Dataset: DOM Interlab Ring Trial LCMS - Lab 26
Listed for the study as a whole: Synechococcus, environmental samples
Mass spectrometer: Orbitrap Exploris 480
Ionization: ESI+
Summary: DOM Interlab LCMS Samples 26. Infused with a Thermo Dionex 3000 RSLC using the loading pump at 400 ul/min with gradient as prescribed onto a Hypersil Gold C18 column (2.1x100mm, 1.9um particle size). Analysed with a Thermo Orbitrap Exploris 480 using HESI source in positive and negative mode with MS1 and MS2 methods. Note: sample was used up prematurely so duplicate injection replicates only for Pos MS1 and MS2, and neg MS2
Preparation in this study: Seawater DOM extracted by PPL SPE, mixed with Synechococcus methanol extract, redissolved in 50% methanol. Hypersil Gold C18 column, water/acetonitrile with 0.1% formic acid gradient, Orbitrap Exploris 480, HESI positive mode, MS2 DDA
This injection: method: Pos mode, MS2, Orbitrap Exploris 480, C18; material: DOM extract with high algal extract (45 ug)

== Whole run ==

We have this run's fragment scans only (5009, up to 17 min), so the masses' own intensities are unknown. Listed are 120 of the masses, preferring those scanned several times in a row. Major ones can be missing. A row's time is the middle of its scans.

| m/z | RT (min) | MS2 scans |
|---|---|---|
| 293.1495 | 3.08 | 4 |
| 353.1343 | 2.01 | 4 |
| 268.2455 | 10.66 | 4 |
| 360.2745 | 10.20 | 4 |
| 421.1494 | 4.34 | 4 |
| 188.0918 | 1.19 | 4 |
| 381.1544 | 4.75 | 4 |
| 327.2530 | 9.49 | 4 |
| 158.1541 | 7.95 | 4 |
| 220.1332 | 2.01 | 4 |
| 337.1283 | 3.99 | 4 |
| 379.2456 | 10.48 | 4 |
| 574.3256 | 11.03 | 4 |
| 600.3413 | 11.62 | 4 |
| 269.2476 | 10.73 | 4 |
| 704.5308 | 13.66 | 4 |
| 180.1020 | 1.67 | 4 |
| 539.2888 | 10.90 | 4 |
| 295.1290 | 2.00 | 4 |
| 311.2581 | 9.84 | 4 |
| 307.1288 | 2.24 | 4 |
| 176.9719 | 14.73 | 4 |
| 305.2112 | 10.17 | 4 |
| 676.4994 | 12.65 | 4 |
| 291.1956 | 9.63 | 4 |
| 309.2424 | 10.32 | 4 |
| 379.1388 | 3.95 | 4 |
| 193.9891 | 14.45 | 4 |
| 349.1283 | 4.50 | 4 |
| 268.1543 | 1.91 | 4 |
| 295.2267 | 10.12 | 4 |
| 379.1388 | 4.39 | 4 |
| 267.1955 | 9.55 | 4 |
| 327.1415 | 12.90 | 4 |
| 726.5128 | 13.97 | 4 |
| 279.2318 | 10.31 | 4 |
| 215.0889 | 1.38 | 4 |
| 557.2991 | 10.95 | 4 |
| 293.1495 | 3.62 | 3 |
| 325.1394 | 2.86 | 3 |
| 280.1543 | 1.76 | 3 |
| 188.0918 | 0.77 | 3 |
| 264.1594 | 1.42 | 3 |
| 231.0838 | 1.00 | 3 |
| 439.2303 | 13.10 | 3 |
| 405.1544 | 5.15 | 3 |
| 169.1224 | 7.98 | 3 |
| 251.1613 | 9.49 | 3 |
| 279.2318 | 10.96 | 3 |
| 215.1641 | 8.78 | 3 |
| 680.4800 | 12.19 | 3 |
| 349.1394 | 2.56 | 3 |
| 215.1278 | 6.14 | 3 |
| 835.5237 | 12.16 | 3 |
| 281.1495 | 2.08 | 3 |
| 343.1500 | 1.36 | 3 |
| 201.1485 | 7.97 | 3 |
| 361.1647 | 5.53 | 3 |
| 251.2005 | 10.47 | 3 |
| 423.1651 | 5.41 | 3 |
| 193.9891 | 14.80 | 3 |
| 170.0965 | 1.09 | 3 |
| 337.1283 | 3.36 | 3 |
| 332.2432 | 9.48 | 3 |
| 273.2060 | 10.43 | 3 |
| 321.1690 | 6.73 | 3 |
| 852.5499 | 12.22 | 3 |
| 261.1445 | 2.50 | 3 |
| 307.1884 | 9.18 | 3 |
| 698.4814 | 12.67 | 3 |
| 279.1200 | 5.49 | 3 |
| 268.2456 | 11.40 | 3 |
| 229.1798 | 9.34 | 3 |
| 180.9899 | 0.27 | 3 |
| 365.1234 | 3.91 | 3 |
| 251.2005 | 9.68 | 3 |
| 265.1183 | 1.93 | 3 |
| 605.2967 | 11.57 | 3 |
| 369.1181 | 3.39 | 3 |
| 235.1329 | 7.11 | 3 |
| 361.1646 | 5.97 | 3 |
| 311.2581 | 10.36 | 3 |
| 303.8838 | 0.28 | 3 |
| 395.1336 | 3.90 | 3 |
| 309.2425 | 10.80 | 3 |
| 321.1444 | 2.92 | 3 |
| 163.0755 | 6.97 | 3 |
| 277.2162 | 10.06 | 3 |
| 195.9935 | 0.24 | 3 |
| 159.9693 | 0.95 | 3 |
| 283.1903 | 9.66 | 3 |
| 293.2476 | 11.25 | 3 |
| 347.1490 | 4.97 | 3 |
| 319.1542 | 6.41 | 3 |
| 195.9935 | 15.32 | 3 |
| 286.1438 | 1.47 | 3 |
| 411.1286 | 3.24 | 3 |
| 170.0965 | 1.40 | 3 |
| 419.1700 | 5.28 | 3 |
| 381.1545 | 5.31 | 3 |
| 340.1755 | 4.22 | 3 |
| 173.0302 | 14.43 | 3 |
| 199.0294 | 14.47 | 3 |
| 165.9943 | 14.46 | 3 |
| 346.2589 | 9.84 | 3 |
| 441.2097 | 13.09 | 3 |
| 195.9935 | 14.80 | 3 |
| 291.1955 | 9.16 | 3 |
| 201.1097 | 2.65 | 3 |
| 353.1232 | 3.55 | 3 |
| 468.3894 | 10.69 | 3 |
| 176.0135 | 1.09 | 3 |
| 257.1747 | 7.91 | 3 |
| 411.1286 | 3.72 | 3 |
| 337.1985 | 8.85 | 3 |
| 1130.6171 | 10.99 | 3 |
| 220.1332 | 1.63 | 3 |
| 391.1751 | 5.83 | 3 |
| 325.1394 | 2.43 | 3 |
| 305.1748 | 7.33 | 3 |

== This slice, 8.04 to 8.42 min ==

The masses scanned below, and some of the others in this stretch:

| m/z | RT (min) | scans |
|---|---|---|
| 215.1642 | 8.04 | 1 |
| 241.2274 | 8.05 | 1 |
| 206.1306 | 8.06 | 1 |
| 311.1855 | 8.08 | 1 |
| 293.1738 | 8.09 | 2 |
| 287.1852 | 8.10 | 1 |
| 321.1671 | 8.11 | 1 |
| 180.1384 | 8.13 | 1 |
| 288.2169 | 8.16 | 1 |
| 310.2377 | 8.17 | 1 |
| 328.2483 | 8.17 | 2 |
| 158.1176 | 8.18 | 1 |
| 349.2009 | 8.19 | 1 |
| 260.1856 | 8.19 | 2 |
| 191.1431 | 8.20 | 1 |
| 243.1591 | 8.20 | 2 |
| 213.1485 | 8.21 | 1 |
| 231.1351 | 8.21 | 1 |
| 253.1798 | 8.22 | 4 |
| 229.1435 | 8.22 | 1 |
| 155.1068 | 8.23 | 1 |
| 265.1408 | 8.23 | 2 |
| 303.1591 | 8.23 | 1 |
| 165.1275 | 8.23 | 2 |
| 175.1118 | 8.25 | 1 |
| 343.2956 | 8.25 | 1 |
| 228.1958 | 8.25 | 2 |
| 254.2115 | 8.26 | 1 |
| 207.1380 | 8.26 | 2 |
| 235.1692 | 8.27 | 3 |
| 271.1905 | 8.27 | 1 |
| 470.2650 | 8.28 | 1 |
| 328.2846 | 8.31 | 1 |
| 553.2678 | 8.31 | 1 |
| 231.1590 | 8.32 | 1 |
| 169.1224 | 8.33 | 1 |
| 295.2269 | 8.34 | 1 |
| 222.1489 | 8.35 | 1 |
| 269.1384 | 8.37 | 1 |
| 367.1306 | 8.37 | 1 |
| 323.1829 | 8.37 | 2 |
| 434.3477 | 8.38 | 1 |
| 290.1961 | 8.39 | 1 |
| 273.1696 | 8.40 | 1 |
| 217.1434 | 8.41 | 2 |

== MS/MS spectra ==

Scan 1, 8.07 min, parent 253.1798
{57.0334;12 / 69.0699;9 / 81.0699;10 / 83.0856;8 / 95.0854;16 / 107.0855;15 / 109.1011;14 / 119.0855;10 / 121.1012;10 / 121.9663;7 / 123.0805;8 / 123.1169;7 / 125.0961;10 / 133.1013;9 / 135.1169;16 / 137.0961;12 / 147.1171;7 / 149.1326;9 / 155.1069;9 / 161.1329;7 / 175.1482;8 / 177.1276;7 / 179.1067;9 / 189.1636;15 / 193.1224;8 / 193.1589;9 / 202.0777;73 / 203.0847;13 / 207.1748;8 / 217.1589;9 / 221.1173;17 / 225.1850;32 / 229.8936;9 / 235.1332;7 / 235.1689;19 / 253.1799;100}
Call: Likely formula C15H24O3 ([M+H]+, ion C15H25O3+).

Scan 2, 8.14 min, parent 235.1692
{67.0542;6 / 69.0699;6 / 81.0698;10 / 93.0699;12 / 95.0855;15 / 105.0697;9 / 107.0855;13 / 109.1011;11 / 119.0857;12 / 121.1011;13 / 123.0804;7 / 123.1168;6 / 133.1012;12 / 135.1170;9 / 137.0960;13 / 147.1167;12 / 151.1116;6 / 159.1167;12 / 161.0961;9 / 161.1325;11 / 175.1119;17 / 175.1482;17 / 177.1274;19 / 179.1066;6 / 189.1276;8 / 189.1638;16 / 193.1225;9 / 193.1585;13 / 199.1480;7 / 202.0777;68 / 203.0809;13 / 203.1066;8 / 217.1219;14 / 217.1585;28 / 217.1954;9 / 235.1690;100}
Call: Ion formula C15H23O2+; adduct and structure open.

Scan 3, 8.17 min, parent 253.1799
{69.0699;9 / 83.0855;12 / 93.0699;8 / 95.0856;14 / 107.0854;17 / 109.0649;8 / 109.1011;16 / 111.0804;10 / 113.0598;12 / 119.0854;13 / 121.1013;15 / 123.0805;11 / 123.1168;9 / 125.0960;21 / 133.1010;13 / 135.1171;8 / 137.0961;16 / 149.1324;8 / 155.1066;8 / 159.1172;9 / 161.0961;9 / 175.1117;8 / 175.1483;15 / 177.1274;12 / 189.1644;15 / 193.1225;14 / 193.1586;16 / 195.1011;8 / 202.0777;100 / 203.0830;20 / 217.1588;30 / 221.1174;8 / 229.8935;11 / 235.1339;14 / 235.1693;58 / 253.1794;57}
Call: Likely formula C15H24O3 ([M+H]+, ion C15H25O3+).

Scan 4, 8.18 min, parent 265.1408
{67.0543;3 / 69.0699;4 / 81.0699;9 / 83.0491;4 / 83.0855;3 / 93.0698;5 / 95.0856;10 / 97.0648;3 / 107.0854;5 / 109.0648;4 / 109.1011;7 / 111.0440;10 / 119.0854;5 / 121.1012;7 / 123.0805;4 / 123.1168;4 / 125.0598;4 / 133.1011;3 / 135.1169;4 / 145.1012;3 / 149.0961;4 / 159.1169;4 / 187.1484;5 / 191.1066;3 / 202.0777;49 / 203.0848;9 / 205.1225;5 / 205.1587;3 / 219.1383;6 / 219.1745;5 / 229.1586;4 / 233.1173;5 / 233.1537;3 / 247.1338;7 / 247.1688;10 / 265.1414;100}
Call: Low-mass fragments fit 111.0440 C6H7O2+, 109.1011 C8H13+, 107.0854 C8H11+, 95.0856 C7H11+, 81.0699 C6H9+.

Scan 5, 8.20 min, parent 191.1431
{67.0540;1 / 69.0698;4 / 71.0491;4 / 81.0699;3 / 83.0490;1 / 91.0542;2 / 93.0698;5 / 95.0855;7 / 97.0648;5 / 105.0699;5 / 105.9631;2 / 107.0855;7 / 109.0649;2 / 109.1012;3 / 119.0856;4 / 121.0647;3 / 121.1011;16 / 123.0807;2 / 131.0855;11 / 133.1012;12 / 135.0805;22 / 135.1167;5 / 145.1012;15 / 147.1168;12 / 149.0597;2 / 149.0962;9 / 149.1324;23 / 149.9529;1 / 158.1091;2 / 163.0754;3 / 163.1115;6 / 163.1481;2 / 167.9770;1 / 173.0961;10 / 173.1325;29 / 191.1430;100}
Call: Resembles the [M+H-2H2O]+ spectrum of Dihydrojasmonic Acid (CCCCCC1C(=O)CCC1CC(=O)O, m/z 177.1274); the precursor differs by +CH2. Ion formula C13H19O+. Most simply one more CH2 (methylated form or homolog), position undetermined. The link is tentative.

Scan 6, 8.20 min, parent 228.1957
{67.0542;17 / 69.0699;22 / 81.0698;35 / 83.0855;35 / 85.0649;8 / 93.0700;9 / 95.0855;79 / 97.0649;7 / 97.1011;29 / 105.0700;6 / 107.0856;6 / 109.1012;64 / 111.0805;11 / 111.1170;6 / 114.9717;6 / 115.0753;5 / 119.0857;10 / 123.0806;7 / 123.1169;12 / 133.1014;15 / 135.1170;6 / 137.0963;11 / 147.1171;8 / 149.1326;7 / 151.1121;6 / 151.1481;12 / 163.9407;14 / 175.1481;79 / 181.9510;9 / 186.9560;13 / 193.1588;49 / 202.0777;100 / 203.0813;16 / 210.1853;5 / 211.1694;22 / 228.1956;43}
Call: Ion formula C13H26NO2+; adduct and structure open.

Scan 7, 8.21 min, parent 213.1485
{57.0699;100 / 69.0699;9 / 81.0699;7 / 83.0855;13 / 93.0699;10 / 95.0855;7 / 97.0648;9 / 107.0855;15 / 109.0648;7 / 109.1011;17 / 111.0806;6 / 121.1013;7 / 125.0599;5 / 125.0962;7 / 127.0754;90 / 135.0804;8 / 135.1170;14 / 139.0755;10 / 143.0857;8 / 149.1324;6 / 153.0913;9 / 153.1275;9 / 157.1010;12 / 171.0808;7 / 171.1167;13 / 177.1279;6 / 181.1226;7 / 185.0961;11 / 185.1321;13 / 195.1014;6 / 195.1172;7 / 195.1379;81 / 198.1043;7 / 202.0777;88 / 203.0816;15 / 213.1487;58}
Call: Likely formula C12H20O3 ([M+H]+, ion C12H21O3+).

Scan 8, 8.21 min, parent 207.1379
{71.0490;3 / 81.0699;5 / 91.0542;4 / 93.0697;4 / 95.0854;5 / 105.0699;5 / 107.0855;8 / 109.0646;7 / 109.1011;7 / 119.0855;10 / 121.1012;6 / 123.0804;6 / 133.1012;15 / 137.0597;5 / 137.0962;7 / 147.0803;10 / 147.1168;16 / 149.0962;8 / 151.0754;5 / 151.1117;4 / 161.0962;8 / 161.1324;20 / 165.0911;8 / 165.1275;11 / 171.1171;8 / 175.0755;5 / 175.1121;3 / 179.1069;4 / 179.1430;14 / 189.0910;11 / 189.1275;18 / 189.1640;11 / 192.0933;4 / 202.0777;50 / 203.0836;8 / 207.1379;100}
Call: Ion formula C13H19O2+; adduct and structure open.

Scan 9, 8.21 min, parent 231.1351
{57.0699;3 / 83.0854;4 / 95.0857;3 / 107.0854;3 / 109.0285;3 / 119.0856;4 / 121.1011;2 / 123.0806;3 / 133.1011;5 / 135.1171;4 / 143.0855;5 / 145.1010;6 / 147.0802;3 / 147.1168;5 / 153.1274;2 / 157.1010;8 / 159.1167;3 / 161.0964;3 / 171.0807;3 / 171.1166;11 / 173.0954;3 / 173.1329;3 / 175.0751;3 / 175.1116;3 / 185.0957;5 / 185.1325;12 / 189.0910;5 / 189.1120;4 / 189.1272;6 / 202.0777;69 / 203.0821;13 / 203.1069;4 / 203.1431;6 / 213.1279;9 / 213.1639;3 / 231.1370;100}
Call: Ion formula C13H20NaO2+; adduct and structure open. This ion alone may not settle the call.

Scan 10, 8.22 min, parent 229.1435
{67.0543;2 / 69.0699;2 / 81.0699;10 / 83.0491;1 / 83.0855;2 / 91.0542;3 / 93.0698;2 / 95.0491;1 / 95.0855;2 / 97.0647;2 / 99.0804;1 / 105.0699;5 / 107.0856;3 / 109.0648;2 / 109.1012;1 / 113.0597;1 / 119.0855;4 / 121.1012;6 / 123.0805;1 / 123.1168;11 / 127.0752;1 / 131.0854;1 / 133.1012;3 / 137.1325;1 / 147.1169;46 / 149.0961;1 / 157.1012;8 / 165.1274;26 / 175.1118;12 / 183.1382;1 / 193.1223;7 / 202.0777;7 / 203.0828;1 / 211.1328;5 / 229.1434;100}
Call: [M+H]+ of C12H20O4. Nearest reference: FA 12:2;O2; the fit is partial.

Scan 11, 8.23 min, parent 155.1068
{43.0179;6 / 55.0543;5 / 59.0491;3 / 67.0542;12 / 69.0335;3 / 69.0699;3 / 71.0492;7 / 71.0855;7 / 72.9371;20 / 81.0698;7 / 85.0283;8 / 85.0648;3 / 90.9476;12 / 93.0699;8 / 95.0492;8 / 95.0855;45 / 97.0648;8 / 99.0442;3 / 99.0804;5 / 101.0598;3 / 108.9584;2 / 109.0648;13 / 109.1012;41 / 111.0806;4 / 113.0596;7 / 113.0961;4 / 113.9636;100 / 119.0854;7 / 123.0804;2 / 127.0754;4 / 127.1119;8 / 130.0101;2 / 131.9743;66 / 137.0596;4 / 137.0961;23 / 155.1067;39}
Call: Likely formula C9H14O2 ([M+H]+, ion C9H15O2+).

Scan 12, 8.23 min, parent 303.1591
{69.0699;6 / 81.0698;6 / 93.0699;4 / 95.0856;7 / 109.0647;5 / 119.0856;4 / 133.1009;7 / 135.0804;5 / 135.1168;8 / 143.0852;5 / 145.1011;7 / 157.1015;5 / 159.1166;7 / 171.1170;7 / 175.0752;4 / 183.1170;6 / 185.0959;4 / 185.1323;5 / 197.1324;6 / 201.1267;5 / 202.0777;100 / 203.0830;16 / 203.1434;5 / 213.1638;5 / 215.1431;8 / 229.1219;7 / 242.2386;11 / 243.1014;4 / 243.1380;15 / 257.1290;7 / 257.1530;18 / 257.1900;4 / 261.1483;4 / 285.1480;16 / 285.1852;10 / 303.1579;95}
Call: Ion formula C18H23O4+; adduct and structure open.

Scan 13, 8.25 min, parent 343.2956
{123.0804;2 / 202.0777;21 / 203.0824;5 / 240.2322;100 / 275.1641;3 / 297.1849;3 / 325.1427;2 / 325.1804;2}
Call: Ion formula C19H39N2O3+; adduct and structure open.

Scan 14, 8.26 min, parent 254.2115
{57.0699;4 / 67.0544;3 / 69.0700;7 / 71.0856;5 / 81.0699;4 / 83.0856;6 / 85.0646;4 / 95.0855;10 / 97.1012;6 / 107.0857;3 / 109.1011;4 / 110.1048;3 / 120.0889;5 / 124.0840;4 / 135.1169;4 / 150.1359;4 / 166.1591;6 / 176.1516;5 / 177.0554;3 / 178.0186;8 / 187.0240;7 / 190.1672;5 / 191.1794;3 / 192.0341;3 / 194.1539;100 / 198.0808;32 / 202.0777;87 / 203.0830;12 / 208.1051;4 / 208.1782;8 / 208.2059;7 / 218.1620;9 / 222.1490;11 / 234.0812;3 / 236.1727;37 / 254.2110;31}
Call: Ion formula C15H28NO2+; adduct and structure open.

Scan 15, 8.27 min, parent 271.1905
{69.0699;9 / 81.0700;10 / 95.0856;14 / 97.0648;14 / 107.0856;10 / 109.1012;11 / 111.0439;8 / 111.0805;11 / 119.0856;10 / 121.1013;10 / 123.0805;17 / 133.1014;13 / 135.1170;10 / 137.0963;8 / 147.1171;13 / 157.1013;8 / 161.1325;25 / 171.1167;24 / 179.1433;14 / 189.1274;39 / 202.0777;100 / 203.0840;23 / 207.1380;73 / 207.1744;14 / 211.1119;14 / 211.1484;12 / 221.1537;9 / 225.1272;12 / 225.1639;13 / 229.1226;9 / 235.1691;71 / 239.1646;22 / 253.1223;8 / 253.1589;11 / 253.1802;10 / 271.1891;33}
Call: Likely formula C15H26O4 ([M+H]+, ion C15H27O4+).
Structure candidates for C15H26O4 [M+H]+, most likely first: COC(=O)CCC=CCCCCCCCC(=O)OC (in silico) (0.06) | dimethyl 6-methylidenedodecanedioate, C=C(CCCCCC(=O)OC)CCCCC(=O)OC (0.05) | not listed (0.89)

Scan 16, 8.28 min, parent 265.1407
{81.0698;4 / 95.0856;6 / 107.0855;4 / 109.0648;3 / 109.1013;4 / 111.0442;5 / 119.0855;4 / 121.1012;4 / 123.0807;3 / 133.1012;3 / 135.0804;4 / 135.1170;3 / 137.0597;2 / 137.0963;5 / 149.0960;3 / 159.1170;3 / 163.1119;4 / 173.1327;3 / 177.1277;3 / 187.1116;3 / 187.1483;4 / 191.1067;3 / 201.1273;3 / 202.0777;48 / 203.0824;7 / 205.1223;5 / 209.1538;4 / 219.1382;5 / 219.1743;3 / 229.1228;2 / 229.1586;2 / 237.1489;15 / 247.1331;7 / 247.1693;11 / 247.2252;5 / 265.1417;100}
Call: Low-mass fragments fit 137.0963 C9H13O+, 111.0442 C6H7O2+, 109.1013 C8H13+, 107.0855 C8H11+, 95.0856 C7H11+.

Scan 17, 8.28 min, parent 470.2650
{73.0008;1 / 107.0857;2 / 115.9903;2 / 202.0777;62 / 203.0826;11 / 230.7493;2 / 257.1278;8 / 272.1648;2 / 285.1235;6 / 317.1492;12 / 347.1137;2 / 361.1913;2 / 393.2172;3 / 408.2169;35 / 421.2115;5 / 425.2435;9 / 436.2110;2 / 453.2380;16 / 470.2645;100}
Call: Formula only (level 4): ion C26H36N3O5+; adduct uncertain.

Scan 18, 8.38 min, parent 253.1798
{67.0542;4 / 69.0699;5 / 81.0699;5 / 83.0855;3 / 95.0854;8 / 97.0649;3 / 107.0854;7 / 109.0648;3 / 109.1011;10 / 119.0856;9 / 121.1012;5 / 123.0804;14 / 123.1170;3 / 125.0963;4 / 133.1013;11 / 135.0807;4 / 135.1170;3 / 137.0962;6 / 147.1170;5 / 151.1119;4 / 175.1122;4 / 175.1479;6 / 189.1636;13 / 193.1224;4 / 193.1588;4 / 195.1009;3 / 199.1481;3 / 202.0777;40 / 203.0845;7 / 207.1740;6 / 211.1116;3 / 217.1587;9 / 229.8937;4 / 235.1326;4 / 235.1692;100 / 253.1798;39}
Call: Ion formula C15H25O3+; adduct and structure open.

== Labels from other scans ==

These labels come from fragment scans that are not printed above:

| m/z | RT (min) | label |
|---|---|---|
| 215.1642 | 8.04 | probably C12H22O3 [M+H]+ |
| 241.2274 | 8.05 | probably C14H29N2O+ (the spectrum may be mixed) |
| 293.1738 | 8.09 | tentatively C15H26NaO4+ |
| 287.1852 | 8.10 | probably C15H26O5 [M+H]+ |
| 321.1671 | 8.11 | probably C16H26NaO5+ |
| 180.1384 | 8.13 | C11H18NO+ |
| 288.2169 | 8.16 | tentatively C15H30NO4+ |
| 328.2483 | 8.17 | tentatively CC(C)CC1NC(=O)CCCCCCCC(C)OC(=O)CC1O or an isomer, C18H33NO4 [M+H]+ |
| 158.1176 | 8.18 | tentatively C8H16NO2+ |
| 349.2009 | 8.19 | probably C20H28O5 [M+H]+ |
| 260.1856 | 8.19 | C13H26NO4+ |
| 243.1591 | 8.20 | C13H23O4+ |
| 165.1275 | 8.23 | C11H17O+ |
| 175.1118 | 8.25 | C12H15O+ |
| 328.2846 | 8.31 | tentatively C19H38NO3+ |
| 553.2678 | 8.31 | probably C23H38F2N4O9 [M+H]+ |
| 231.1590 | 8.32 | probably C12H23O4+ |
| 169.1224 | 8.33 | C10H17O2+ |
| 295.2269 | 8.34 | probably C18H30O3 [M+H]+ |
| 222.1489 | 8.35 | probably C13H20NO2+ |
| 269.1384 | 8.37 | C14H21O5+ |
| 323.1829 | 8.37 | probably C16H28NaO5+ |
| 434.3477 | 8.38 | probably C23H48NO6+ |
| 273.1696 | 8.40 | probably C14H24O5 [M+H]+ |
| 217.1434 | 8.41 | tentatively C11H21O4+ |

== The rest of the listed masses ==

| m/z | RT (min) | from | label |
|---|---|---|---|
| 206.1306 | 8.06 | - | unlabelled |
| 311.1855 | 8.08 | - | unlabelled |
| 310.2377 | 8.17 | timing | probably [M+H-H2O]+ of the molecule that gives 328.2483 (tentatively CC(C)CC1NC(=O)CCCCCCCC(C)OC(=O)CC1O or an isomer) |
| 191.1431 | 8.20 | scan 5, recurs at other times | C13H19O+ (perhaps background, or a peak's tail) |
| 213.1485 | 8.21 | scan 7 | probably C12H20O3 [M+H]+ |
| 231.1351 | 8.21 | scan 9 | probably C13H20NaO2+ |
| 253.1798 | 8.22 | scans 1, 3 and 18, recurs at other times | probably C15H24O3 [M+H]+ (perhaps background, or a peak's tail) |
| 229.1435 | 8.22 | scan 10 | tentatively FA 12:2;O2 or an isomer, C12H20O4 [M+H]+ |
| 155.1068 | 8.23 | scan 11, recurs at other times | probably C9H14O2 [M+H]+ (perhaps background, or a peak's tail) |
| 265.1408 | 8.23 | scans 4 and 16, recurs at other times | unlabelled (perhaps background, or a peak's tail) |
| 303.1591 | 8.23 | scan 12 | C18H23O4+ |
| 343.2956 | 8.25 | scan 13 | C19H39N2O3+ |
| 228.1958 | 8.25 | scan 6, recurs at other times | C13H26NO2+ (perhaps background, or a peak's tail) |
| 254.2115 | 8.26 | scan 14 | probably C15H28NO2+ |
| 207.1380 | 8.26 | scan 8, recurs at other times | C13H19O2+ (perhaps background, or a peak's tail) |
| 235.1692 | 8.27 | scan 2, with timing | probably [M+H-2H2O]+ of the molecule that gives 271.1905 (C15H26O4) |
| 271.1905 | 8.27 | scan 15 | probably C15H26O4 [M+H]+ |
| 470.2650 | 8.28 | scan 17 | C26H36N3O5+ |
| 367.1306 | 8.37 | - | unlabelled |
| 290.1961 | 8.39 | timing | probably [M+NH4]+ of the molecule that gives 273.1696 (C14H24O5) |

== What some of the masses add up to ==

- At 8.17 min, 2 masses probably come from one molecule, tentatively CC(C)CC1NC(=O)CCCCCCCC(C)OC(=O)CC1O or an isomer (C18H33NO4): 328.2483 [M+H]+ and 310.2377 [M+H-H2O]+.
- At 8.27 min, 2 masses probably come from one molecule, C15H26O4: 271.1905 [M+H]+ and 235.1692 [M+H-2H2O]+.
- At 8.40 min, 2 masses probably come from one molecule, C14H24O5: 273.1696 [M+H]+ and 290.1961 [M+NH4]+.